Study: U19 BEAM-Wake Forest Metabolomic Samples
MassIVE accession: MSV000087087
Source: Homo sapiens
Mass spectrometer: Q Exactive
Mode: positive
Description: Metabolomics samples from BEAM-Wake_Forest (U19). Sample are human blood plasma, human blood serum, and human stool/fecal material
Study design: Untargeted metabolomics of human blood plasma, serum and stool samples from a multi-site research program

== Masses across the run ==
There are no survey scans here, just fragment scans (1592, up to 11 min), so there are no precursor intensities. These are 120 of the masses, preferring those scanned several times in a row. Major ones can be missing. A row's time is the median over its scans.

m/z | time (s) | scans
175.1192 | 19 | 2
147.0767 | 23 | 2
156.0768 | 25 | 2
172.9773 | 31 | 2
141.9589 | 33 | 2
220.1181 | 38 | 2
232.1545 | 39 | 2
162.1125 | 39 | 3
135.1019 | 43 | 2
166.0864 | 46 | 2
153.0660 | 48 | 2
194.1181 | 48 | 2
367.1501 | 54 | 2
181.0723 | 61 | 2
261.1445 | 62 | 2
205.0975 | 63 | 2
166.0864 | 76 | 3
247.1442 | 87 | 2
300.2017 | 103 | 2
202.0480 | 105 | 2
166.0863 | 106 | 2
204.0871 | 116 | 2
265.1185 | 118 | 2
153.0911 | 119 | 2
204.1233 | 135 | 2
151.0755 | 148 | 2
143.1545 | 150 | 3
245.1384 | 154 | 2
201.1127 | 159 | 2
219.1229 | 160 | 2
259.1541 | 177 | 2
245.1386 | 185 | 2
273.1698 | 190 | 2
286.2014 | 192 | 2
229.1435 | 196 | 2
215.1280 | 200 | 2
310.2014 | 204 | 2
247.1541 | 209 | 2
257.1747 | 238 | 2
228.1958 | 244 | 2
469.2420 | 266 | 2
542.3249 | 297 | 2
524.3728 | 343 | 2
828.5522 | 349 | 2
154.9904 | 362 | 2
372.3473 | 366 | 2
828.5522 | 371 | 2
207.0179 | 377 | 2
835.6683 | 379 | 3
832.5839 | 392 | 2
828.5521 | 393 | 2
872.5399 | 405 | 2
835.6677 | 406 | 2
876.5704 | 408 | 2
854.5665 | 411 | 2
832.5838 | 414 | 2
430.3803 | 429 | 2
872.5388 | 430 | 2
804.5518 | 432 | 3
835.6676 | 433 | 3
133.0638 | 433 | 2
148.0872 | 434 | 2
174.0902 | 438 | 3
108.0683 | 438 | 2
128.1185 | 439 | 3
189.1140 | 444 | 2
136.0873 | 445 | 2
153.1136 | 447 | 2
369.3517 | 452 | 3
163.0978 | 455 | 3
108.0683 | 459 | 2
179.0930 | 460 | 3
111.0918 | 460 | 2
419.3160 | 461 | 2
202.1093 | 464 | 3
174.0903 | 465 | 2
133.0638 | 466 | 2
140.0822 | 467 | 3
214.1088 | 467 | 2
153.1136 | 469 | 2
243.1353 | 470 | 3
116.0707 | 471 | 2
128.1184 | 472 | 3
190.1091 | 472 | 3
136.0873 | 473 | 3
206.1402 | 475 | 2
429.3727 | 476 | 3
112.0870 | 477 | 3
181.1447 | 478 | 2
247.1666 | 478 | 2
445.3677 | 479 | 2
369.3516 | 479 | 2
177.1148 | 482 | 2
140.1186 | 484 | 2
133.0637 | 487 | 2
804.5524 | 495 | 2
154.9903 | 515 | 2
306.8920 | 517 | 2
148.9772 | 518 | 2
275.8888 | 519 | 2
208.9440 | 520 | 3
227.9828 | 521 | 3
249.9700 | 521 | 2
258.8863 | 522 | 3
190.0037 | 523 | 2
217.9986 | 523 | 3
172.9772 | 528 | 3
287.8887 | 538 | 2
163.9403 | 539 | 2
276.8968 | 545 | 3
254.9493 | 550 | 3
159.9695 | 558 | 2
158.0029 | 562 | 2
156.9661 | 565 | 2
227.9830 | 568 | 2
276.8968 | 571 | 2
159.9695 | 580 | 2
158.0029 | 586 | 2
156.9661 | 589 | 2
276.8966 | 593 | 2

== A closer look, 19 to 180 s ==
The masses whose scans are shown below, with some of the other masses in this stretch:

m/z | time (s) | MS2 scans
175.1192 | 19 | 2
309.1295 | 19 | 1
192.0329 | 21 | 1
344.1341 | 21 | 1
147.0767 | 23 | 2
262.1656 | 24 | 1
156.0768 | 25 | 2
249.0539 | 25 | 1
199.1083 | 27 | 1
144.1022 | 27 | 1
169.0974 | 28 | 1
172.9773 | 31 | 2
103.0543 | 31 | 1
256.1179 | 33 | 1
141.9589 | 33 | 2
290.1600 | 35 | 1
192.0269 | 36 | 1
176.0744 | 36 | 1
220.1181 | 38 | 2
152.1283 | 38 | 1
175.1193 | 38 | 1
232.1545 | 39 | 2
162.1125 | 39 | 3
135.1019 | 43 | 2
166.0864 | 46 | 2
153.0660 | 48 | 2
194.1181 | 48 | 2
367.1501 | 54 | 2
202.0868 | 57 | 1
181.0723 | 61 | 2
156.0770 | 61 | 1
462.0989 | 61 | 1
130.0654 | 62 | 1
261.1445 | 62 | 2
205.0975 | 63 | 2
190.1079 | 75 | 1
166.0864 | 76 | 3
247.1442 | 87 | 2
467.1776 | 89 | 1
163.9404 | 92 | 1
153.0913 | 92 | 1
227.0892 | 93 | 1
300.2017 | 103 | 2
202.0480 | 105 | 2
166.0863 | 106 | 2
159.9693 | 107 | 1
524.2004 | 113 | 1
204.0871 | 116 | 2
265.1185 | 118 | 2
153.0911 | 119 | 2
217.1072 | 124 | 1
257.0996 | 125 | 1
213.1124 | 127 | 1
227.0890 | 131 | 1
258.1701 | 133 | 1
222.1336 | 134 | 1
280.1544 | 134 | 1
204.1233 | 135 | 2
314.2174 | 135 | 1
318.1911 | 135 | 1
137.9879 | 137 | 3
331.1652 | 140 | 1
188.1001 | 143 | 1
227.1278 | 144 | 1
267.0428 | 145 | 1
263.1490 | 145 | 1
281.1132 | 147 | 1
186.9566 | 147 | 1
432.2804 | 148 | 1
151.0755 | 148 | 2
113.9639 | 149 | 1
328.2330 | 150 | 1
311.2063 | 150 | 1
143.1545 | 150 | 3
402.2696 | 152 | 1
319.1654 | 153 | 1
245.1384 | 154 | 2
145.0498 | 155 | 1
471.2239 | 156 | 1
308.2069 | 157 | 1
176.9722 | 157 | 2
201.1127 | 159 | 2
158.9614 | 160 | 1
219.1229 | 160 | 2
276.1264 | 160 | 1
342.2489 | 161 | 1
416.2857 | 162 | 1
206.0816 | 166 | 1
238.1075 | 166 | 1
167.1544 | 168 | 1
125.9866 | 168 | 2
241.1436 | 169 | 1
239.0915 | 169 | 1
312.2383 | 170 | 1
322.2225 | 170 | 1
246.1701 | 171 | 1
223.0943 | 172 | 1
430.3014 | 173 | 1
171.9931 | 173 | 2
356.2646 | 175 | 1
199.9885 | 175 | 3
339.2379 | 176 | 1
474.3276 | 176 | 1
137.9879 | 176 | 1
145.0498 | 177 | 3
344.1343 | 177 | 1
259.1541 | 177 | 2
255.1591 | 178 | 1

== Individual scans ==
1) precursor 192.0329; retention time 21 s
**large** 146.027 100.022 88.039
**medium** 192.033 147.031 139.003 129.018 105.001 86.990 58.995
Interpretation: Level 3: related to the [M+H]+ ion of a known compound, O=C(O)CC(NCCS)C(=O)O, with -H2 (-2.0157 Da). 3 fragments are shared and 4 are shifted. Formula C6H9NO4S, [M+H]+. Likely change: two fewer hydrogens (one more ring or double bond). Treat the relationship as a lead only.
Peak formulas, by exact mass:
- 192.033 precursor
- 146.027 C5H8NO2S+ loss of CH2O2
- 105.001 C3H5O2S+ loss of C3H5NO2
- 100.022 C4H6NS+ loss of C2H4O4
- 88.039 C3H6NO2+ loss of C3H4O2S
- 86.990 C3H3OS+ loss of C3H7NO3
- 58.995 C2H3S+ loss of C4H7NO4

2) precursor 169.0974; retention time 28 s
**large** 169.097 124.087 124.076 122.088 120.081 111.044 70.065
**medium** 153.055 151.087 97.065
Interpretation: Ion formula C8H13N2O2+; adduct and structure open. Confidence 0.99.
Peak formulas, by exact mass:
- 169.097 precursor
- 151.087 C8H11N2O+ loss of H2O
- 124.076 C7H10NO+ loss of CH3NO
- 111.044 C6H7O2+ loss of C2H6N2
- 97.065 C6H9O+ loss of C2H4N2O
- 70.065 C4H8N+ loss of C4H5NO2

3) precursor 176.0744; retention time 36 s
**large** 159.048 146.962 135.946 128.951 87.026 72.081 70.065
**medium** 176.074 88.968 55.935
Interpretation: Ion C7H14NO2S+, likely [M+H]+ of C7H13NO2S; structure open. Confidence 0.96.
Peak formulas, by exact mass:
- 176.074 precursor
- 159.048 C7H11O2S+ loss of NH3
- 88.968 C2HO2S+ loss of C5H13N
- 87.026 C4H7S+ loss of C3H7NO2
- 72.081 C4H10N+ loss of C3H4O2S
- 70.065 C4H8N+ loss of C3H6O2S

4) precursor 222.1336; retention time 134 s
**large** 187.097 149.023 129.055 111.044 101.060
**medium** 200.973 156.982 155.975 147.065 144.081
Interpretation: Ion C9H20NO5+, likely [M+NH4]+ of C9H16O5; structure open. Confidence 0.99.
Peak formulas, by exact mass:
- 187.097 C9H15O4+ loss of H2O + NH3
- 147.065 C6H11O4+ loss of C3H9NO
- 129.055 C6H9O3+
- 111.044 C6H7O2+
- 101.060 C5H9O2+ loss of C4H11NO3

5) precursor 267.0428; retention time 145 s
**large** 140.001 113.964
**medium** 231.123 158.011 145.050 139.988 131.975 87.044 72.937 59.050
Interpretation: Low-mass fragments fit 87.044 C4H7O2+, 59.050 C3H7O+.

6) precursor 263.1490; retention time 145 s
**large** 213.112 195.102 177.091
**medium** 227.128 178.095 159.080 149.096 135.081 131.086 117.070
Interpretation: Ion C12H23O6+, likely [M+H]+ of C12H22O6; structure open. Confidence 0.87.
Peak formulas, by exact mass:
- 227.128 C12H19O4+ loss of 2 H2O
- 213.112 C11H17O4+
- 195.102 C11H15O3+
- 177.091 C11H13O2+
- 159.080 C11H11O+
- 149.096 C10H13O+
- 135.081 C9H11O+
- 131.086 C10H11+
- 117.070 C9H9+

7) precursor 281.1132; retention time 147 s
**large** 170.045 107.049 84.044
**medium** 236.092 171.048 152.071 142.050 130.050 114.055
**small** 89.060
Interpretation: Ion C13H17N2O5+, likely [M+H]+ of C13H16N2O5; structure open. Confidence 0.96. Class: Carboxylic acids and derivatives.
Ranked candidates for C13H16N2O5 [M+H]+:
- 0.22 5-amino-5-oxo-2-[(2-phenoxyacetyl)amino]pentanoic acid, NC(=O)CCC(NC(=O)COc1ccccc1)C(=O)O (in silico)
- 0.78 not listed
Peak formulas, by exact mass:
- 236.092 C12H14NO4+ loss of CH3NO
- 170.045 C7H8NO4+ loss of C6H9NO
- 152.071 C8H10NO2+ loss of C5H7NO3
- 142.050 C6H8NO3+ loss of C7H9NO2
- 130.050 C5H8NO3+ loss of C8H9NO2
- 114.055 C5H8NO2+ loss of C8H9NO3
- 107.049 C7H7O+ loss of C6H10N2O4
- 89.060 C4H9O2+ loss of C9H8N2O3
- 84.044 C4H6NO+ loss of C9H11NO4

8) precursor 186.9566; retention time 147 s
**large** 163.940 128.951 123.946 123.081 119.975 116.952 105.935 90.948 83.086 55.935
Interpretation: Reads as inorganic or metal-containing ion. Confidence 0.80.

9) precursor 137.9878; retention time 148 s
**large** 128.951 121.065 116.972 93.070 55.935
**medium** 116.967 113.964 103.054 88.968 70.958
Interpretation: Reads as inorganic or metal-containing ion. Confidence 0.80.

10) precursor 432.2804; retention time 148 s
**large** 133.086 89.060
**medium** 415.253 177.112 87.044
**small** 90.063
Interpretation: [M+NH4]+ of C18H38O10, probably Nonaethylene glycol, OCCOCCOCCOCCOCCOCCOCCOCCOCCO. Confidence 0.88. Class: Organooxygen compounds.
Ranked candidates for C18H38O10 [M+NH4]+:
- 0.88 Nonaethylene glycol, OCCOCCOCCOCCOCCOCCOCCOCCOCCO
- 0.12 not listed
Peak formulas, by exact mass:
- 415.253 C18H39O10+ loss of NH3
- 177.112 C8H17O4+
- 133.086 C6H13O3+
- 89.060 C4H9O2+
- 87.044 C4H7O2+

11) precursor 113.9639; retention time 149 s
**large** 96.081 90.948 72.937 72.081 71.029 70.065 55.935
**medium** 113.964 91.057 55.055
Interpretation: Likely iron adduct ion: FeC2H4NO+. A better scan would help confirm this. Confidence 0.95.

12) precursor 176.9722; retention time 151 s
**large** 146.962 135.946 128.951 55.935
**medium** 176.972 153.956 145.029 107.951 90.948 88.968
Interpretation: Reads as inorganic or metal-containing ion. Confidence 0.80.

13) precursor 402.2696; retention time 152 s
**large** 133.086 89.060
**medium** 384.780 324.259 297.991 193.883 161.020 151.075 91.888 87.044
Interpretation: [M+NH4]+ of C17H36O9, probably COCCOCCOCCOCCOCCOCCOCCOCCO. Confidence 0.72. Class: Organooxygen compounds. A better scan would help confirm this.
Ranked candidates for C17H36O9 [M+NH4]+:
- 0.72 COCCOCCOCCOCCOCCOCCOCCOCCO
- 0.28 not listed
Peak formulas, by exact mass:
- 151.075 C9H11O2+
- 133.086 C6H13O3+
- 89.060 C4H9O2+
- 87.044 C4H7O2+

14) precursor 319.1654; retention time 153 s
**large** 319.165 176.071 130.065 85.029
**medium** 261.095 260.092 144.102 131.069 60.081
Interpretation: [M+H]+ of C17H22N2O4, probably C[N+](C)(C)CC(CC(=O)[O-])OC(=O)Cc1c[nH]c2ccccc12. Confidence 0.71.
Ranked candidates for C17H22N2O4 [M+H]+:
- 0.71 C[N+](C)(C)CC(CC(=O)[O-])OC(=O)Cc1c[nH]c2ccccc12
- 0.29 not listed
Peak formulas, by exact mass:
- 319.165 precursor
- 260.092 C14H14NO4+ loss of C3H9N
- 176.071 C10H10NO2+ loss of C7H13NO2
- 144.102 C7H14NO2+ loss of C10H9NO2
- 130.065 C9H8N+ indolylmethyl (quinolinium)
- 85.029 C4H5O2+ acylcarnitine marker
- 60.081 C3H10N+ protonated trimethylamine

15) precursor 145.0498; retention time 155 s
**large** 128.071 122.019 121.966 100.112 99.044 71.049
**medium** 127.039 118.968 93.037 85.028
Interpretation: Ion formula C6H9O4+; adduct and structure open. Some main peaks are unassigned, so the spectrum may be mixed.

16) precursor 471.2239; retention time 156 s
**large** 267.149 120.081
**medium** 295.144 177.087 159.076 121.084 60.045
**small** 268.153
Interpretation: Ion C24H31N4O6+, likely [M+H]+ of C24H30N4O6; structure open. Confidence 1.00.
Ranked candidates for C24H30N4O6 [M+H]+:
- 0.21 CC(NC(=O)C(CO)NC(=O)C(Cc1ccccc1)NC(=O)C(N)Cc1ccccc1)C(=O)O (in silico)
- 0.79 not listed
Peak formulas, by exact mass:
- 295.144 C18H19N2O2+ loss of C6H12N2O4
- 267.149 C17H19N2O+
- 177.087 C6H13N2O4+
- 159.076 C6H11N2O3+
- 120.081 C8H10N+
- 60.045 C2H6NO+

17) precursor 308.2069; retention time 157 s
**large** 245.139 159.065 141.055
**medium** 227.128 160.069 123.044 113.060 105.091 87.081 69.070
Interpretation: Ion C14H30NO6+, likely [M+NH4]+ of C14H26O6; structure open. Confidence 0.92.
Peak formulas, by exact mass:
- 245.139 C12H21O5+
- 227.128 C12H19O4+
- 159.065 C7H11O4+
- 141.055 C7H9O3+
- 123.044 C7H7O2+
- 113.060 C6H9O2+
- 105.091 C5H13O2+
- 87.081 C5H11O+
- 69.070 C5H9+

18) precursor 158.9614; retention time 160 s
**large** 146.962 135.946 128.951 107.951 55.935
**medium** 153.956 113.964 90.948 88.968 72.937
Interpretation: Reads as salt cluster ion. Confidence 0.80.

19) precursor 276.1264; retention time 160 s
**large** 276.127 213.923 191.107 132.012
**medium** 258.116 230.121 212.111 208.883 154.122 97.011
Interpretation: Ion formula C12H22NO4S+; adduct and structure open. Confidence 0.94. Class: Carboxylic acids and derivatives. A better scan would help confirm this.
Peak formulas, by exact mass:
- 276.127 precursor
- 258.116 C12H20NO3S+ loss of H2O
- 230.121 C11H20NO2S+ loss of CH2O2
- 212.111 C11H18NOS+ loss of CH2O2 + H2O
- 191.107 C12H15O2+
- 154.122 C9H16NO+ loss of C3H6O3S
- 132.012 C4H6NO2S+ loss of C8H16O2
- 97.011 C5H5S+ loss of C7H17NO4

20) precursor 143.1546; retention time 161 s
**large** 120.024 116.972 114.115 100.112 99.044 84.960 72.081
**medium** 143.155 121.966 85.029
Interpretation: Ion C8H19N2+, likely [M+H]+ of C8H18N2; structure open. Confidence 0.85.
Peak formulas, by exact mass:
- 143.155 precursor
- 100.112 C6H14N+ loss of C2H5N
- 72.081 C4H10N+ loss of C4H9N

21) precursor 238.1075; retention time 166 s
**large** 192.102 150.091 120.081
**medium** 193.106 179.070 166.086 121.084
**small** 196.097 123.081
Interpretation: Ion C12H16NO4+, likely [M+H]+ of C12H15NO4; structure open. Confidence 0.96. Class: Carboxylic acids and derivatives.
Ranked candidates for C12H15NO4 [M+H]+:
- 0.21 N-lactoyl-phenylalanine, CC(O)C(=O)NC(Cc1ccccc1)C(=O)O
- 0.79 not listed
Peak formulas, by exact mass:
- 196.097 C10H14NO3+ loss of C2H2O
- 192.102 C11H14NO2+ loss of CH2O2
- 179.070 C10H11O3+ loss of C2H5NO
- 166.086 C9H12NO2+ loss of C3H4O2
- 150.091 C9H12NO+ loss of C3H4O3
- 123.081 C8H11O+ loss of C4H5NO3
- 120.081 C8H10N+ loss of C4H6O4

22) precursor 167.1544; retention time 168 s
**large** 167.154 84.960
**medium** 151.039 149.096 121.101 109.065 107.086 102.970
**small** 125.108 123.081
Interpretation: Best ion formula, uncertain: C10H19N2+. This spectrum alone may not be enough to confirm it. Some main peaks are unassigned, so the spectrum may be mixed.

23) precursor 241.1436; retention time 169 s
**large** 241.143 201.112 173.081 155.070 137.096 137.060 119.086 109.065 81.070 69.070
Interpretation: Ion C13H21O4+, likely [M+H]+ of C13H20O4; structure open. Confidence 0.82.
Peak formulas, by exact mass:
- 241.143 precursor
- 201.112 C10H17O4+ loss of C3H4
- 173.081 C8H13O4+ loss of C5H8
- 155.070 C8H11O3+ loss of C5H10O
- 137.096 C9H13O+ loss of C4H8O3
- 137.060 C8H9O2+ loss of C5H12O2
- 119.086 C9H11+ loss of C4H10O4
- 109.065 C7H9O+ loss of C6H12O3
- 81.070 C6H9+ loss of C7H12O4
- 69.070 C5H9+ loss of C8H12O4

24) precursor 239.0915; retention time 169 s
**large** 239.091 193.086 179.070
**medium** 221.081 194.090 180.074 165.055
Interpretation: Ion C12H15O5+, likely [M+H]+ of C12H14O5; structure open. Confidence 0.79.
Ranked candidates for C12H14O5 [M+H]+:
- 0.40 3-carboxy-4-methyl-5-propylene-2-furanpropanoic acid, CC=Cc1oc(CCC(=O)O)c(C(=O)O)c1C
- 0.05 3,4-dimethyl-5-carboxyethyl-2-furanacrylic acid, Cc1c(C=CC(=O)O)oc(CCC(=O)O)c1C
- 0.55 not listed
Peak formulas, by exact mass:
- 239.091 precursor
- 221.081 C12H13O4+ loss of H2O
- 193.086 C11H13O3+ loss of CH2O2
- 179.070 C10H11O3+ loss of C2H4O2
- 165.055 C9H9O3+ loss of C3H6O2

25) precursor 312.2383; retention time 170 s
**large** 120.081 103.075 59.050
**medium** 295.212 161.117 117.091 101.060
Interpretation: Ion formula C14H34NO6+; adduct and structure open. Confidence 1.00. Class: Organooxygen compounds.
Peak formulas, by exact mass:
- 295.212 C14H31O6+ loss of NH3
- 161.117 C8H17O3+
- 117.091 C6H13O2+
- 103.075 C5H11O2+
- 101.060 C5H9O2+
- 59.050 C3H7O+

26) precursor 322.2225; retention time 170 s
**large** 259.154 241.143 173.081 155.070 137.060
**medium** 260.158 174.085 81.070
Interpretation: Ion C15H32NO6+, likely [M+NH4]+ of C15H28O6; structure open. Confidence 0.80.
Peak formulas, by exact mass:
- 259.154 C13H23O5+
- 241.143 C13H21O4+
- 173.081 C8H13O4+
- 155.070 C8H11O3+
- 137.060 C8H9O2+
- 81.070 C6H9+

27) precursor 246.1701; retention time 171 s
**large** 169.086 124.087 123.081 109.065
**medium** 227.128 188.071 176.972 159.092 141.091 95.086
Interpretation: Ion C12H24NO4+, likely [M+NH4]+ of C12H20O4; structure open.

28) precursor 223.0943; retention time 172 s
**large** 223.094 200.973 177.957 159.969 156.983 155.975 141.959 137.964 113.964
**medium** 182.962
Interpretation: Reads as inorganic or metal-containing ion. Confidence 0.80.

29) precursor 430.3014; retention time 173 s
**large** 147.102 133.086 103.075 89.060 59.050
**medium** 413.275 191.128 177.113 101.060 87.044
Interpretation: Ion C19H44NO9+, likely [M+NH4]+ of C19H40O9; structure open. Confidence 0.97. Class: Organooxygen compounds.
Peak formulas, by exact mass:
- 413.275 C19H41O9+ loss of NH3
- 191.128 C9H19O4+
- 177.113 C8H17O4+
- 147.102 C7H15O3+
- 133.086 C6H13O3+
- 103.075 C5H11O2+
- 101.060 C5H9O2+
- 89.060 C4H9O2+
- 87.044 C4H7O2+
- 59.050 C3H7O+

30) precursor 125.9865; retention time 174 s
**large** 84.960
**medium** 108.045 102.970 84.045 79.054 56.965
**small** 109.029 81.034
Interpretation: Likely calcium adduct ion: CaC3H4NO2+. Confidence 0.65.

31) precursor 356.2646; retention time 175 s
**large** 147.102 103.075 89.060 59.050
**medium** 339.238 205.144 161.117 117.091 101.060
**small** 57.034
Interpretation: Ion C16H38NO7+, likely [M+NH4]+ of C16H34O7; structure open. Confidence 0.99.
Peak formulas, by exact mass:
- 339.238 C16H35O7+ loss of NH3
- 161.117 C8H17O3+
- 147.102 C7H15O3+
- 117.091 C6H13O2+
- 103.075 C5H11O2+
- 101.060 C5H9O2+
- 89.060 C4H9O2+
- 59.050 C3H7O+
- 57.034 C3H5O+

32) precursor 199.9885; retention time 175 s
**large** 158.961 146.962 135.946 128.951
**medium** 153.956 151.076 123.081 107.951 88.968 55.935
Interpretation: Reads as inorganic or metal-containing ion. Confidence 0.80.

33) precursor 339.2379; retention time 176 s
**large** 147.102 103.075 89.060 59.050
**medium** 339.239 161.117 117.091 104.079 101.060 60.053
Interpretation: Elutes with scan 31, and the two masses fit one molecule, C16H34O7, as [M+NH4]+ there and [M+H]+ here. That would make the ion C16H35O7+.
Peak formulas, by exact mass:
- 339.239 precursor
- 161.117 C8H17O3+ loss of C8H18O4
- 147.102 C7H15O3+ loss of C9H20O4
- 117.091 C6H13O2+
- 103.075 C5H11O2+
- 101.060 C5H9O2+
- 89.060 C4H9O2+
- 59.050 C3H7O+

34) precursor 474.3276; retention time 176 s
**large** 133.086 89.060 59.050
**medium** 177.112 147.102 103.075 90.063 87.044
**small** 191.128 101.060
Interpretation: Level 3: related to the [M+NH4]+ ion of undecaethylene glycol, OCCOCCOCCOCCOCCOCCOCCOCCOCCOCCOCCO, with -CH2O2 (-46.0055 Da). 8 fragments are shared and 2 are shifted. So [M+NH4]+ of C21H44O10. The link is tentative.
Peak formulas, by exact mass:
- 177.112 C8H17O4+
- 133.086 C6H13O3+
- 89.060 C4H9O2+
- 87.044 C4H7O2+

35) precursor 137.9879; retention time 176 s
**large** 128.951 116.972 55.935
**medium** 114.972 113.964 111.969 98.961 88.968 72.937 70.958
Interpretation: Reads as inorganic or metal-containing ion. Confidence 0.80.

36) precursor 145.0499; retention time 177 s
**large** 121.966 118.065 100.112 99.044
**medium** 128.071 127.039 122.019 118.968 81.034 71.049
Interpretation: Ion formula C6H9O4+; adduct and structure open. Some main peaks are unassigned, so the spectrum may be mixed.

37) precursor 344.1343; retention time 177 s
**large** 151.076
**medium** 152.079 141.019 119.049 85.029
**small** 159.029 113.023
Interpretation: Ion C15H22NO8+, likely [M+NH4]+ of C15H18O8; structure open. Confidence 0.96. Class: Organooxygen compounds.
Ranked candidates for C15H18O8 [M+NH4]+:
- 0.32 4-vinylguaiacol glucuronide, C=Cc1ccc(OC2OC(C(=O)O)C(O)C(O)C2O)c(OC)c1
- 0.68 not listed
Peak formulas, by exact mass:
- 159.029 C6H7O5+ loss of C9H15NO3
- 151.076 C9H11O2+ loss of C6H11NO6
- 141.019 C6H5O4+
- 119.049 C8H7O+
- 113.023 C5H5O3+
- 85.029 C4H5O2+

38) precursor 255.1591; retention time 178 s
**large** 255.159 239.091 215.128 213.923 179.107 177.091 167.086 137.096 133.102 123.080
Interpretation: Ion C14H23O4+, likely [M+H]+ of C14H22O4; structure open. Confidence 0.91.
Ranked candidates for C14H22O4 [M+H]+:
- 0.07 tetradecane-2,4,11,13-tetrone, CC(=O)CC(=O)CCCCCCC(=O)CC(C)=O
- 0.03 CC1(C)OC(=O)C=C(CC(O)C2CCCCC2)O1
- 0.90 not listed
Peak formulas, by exact mass:
- 255.159 precursor
- 215.128 C11H19O4+ loss of C3H4
- 179.107 C11H15O2+ loss of C3H8O2
- 177.091 C11H13O2+
- 167.086 C13H11+
- 137.096 C9H13O+ loss of C5H10O3
- 133.102 C10H13+ loss of C4H10O4
- 123.080 C8H11O+ loss of C6H12O3

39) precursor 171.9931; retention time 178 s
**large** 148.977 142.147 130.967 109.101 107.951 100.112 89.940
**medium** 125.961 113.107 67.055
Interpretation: Reads as inorganic or metal-containing ion. Confidence 0.80.

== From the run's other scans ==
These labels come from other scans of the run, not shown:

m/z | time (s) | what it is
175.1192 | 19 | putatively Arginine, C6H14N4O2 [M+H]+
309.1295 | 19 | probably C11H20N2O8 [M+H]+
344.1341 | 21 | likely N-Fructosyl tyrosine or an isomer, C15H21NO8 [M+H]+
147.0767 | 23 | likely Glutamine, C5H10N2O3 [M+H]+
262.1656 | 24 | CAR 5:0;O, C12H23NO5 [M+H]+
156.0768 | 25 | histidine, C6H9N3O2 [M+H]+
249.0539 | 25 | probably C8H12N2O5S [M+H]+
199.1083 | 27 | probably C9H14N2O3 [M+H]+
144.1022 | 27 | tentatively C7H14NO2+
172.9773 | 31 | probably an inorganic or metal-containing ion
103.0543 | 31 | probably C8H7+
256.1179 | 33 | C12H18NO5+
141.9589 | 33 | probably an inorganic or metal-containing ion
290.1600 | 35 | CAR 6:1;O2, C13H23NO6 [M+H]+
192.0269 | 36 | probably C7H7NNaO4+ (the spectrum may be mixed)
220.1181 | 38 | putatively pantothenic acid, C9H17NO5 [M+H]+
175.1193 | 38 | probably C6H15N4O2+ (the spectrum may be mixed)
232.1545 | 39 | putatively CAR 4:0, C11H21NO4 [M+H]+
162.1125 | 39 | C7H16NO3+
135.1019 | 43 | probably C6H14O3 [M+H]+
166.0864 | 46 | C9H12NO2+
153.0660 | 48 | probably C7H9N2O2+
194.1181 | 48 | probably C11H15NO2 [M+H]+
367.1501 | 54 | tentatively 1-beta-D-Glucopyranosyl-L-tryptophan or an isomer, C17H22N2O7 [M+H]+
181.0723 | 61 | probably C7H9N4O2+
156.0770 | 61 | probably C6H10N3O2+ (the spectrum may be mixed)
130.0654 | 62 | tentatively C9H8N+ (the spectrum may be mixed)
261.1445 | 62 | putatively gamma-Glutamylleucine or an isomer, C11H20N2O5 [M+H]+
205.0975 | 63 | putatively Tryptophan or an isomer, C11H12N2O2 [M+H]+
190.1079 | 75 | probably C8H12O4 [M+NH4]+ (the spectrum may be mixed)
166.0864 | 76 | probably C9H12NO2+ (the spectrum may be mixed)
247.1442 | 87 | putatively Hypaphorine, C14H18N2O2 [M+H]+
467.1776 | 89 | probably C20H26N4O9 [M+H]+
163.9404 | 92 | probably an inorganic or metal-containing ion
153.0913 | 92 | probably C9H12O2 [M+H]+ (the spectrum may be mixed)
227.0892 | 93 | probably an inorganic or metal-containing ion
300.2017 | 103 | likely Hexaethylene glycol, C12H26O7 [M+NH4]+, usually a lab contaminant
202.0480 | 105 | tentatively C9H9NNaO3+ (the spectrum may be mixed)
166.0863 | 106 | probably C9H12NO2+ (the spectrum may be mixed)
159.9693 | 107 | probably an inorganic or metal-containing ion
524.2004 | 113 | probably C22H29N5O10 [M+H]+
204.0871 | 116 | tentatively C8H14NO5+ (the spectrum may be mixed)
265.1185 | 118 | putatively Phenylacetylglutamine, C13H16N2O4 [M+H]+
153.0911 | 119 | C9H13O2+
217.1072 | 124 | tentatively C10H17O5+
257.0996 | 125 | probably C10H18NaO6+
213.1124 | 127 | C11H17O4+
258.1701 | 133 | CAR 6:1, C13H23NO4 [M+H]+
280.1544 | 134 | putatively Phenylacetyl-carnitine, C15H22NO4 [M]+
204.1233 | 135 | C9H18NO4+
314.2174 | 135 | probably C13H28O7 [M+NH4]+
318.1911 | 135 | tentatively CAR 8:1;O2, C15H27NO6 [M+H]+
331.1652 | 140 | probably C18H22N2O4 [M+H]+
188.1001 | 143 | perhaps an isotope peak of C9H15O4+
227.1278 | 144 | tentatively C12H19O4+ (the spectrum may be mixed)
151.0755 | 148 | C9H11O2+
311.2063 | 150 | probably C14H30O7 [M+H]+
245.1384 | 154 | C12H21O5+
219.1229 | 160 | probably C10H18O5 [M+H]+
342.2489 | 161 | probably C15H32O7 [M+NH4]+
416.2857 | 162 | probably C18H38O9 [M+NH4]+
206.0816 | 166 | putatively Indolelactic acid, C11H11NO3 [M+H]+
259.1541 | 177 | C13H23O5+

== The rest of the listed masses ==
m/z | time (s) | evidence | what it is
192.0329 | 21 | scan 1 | probably C6H9NO4S [M+H]+
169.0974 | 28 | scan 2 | C8H13N2O2+
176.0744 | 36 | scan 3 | probably C7H13NO2S [M+H]+
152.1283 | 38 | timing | probably [M+NH4]+ of the molecule that gives 135.1019 (C6H14O3)
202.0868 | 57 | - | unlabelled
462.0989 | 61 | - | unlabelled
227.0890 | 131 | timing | probably [M+Na]+ of the molecule that gives 222.1336 (C9H16O5)
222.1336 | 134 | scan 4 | probably C9H16O5 [M+NH4]+
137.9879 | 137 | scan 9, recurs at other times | probably an inorganic or metal-containing ion (perhaps background, or a peak's tail)
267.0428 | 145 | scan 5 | unlabelled
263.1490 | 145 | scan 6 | probably C12H22O6 [M+H]+
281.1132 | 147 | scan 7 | probably C13H16N2O5 [M+H]+
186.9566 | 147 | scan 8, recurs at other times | probably an inorganic or metal-containing ion (perhaps background, or a peak's tail)
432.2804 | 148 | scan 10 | likely Nonaethylene glycol, C18H38O10 [M+NH4]+, usually a lab contaminant
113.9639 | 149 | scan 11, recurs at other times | probably an iron adduct ion (perhaps background, or a peak's tail)
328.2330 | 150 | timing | probably [M+NH4]+ of the molecule that gives 311.2063 (C14H30O7)
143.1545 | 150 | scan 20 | probably C8H18N2 [M+H]+
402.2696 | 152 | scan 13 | likely COCCOCCOCCOCCOCCOCCOCCOCCO, C17H36O9 [M+NH4]+, usually a lab contaminant
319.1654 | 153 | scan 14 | likely C[N+](C)(C)CC(CC(=O)[O-])OC(=O)Cc1c[nH]c2ccccc12, C17H22N2O4 [M+H]+
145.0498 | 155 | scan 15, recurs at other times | probably C6H9O4+ (the spectrum may be mixed) (perhaps background, or a peak's tail)
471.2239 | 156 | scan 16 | probably C24H30N4O6 [M+H]+
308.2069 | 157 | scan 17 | probably C14H26O6 [M+NH4]+
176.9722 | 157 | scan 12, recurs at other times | probably an inorganic or metal-containing ion (perhaps background, or a peak's tail)
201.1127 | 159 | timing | probably [M+H-H2O]+ of the molecule that gives 219.1229 (C10H18O5)
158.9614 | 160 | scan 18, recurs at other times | probably a salt cluster ion (perhaps background, or a peak's tail)
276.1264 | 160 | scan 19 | probably C12H22NO4S+
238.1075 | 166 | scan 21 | probably C12H15NO4 [M+H]+
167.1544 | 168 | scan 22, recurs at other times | tentatively C10H19N2+ (the spectrum may be mixed) (perhaps background, or a peak's tail)
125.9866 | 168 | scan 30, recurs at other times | probably a calcium adduct ion (perhaps background, or a peak's tail)
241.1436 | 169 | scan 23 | probably C13H20O4 [M+H]+
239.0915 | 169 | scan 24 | probably C12H14O5 [M+H]+
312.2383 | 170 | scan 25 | C14H34NO6+, in a PEG-type series, so probably a contaminant
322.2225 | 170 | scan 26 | probably C15H28O6 [M+NH4]+
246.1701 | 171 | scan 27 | probably C12H20O4 [M+NH4]+
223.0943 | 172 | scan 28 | probably an inorganic or metal-containing ion
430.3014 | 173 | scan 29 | probably C19H40O9 [M+NH4]+
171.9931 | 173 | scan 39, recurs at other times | probably an inorganic or metal-containing ion (perhaps background, or a peak's tail)
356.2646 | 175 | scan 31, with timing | probably [M+NH4]+ of the molecule that gives 339.2379 (C16H34O7)
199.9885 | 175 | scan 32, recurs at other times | probably an inorganic or metal-containing ion (perhaps background, or a peak's tail)
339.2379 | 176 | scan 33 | probably C16H34O7 [M+H]+
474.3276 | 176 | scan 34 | probably C21H44O10 [M+NH4]+
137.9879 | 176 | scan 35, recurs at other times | probably an inorganic or metal-containing ion (perhaps background, or a peak's tail)
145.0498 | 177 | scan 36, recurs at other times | probably C6H9O4+ (the spectrum may be mixed) (perhaps background, or a peak's tail)
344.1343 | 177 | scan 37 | probably C15H18O8 [M+NH4]+
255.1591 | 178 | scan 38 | probably C14H22O4 [M+H]+

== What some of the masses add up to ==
- At 43 s, 2 masses probably come from one molecule, C6H14O3: 135.1019 [M+H]+ and 152.1283 [M+NH4]+.
- At 134 s, 2 masses probably come from one molecule, C9H16O5: 222.1336 [M+NH4]+ and 227.0890 [M+Na]+.
- At 150 s, 2 masses probably come from one molecule, C14H30O7: 311.2063 [M+H]+ and 328.2330 [M+NH4]+.
- At 160 s, 2 masses probably come from one molecule, C10H18O5: 219.1229 [M+H]+ and 201.1127 [M+H-H2O]+.
- At 176 s, 2 masses probably come from one molecule, C16H34O7: 339.2379 [M+H]+ and 356.2646 [M+NH4]+.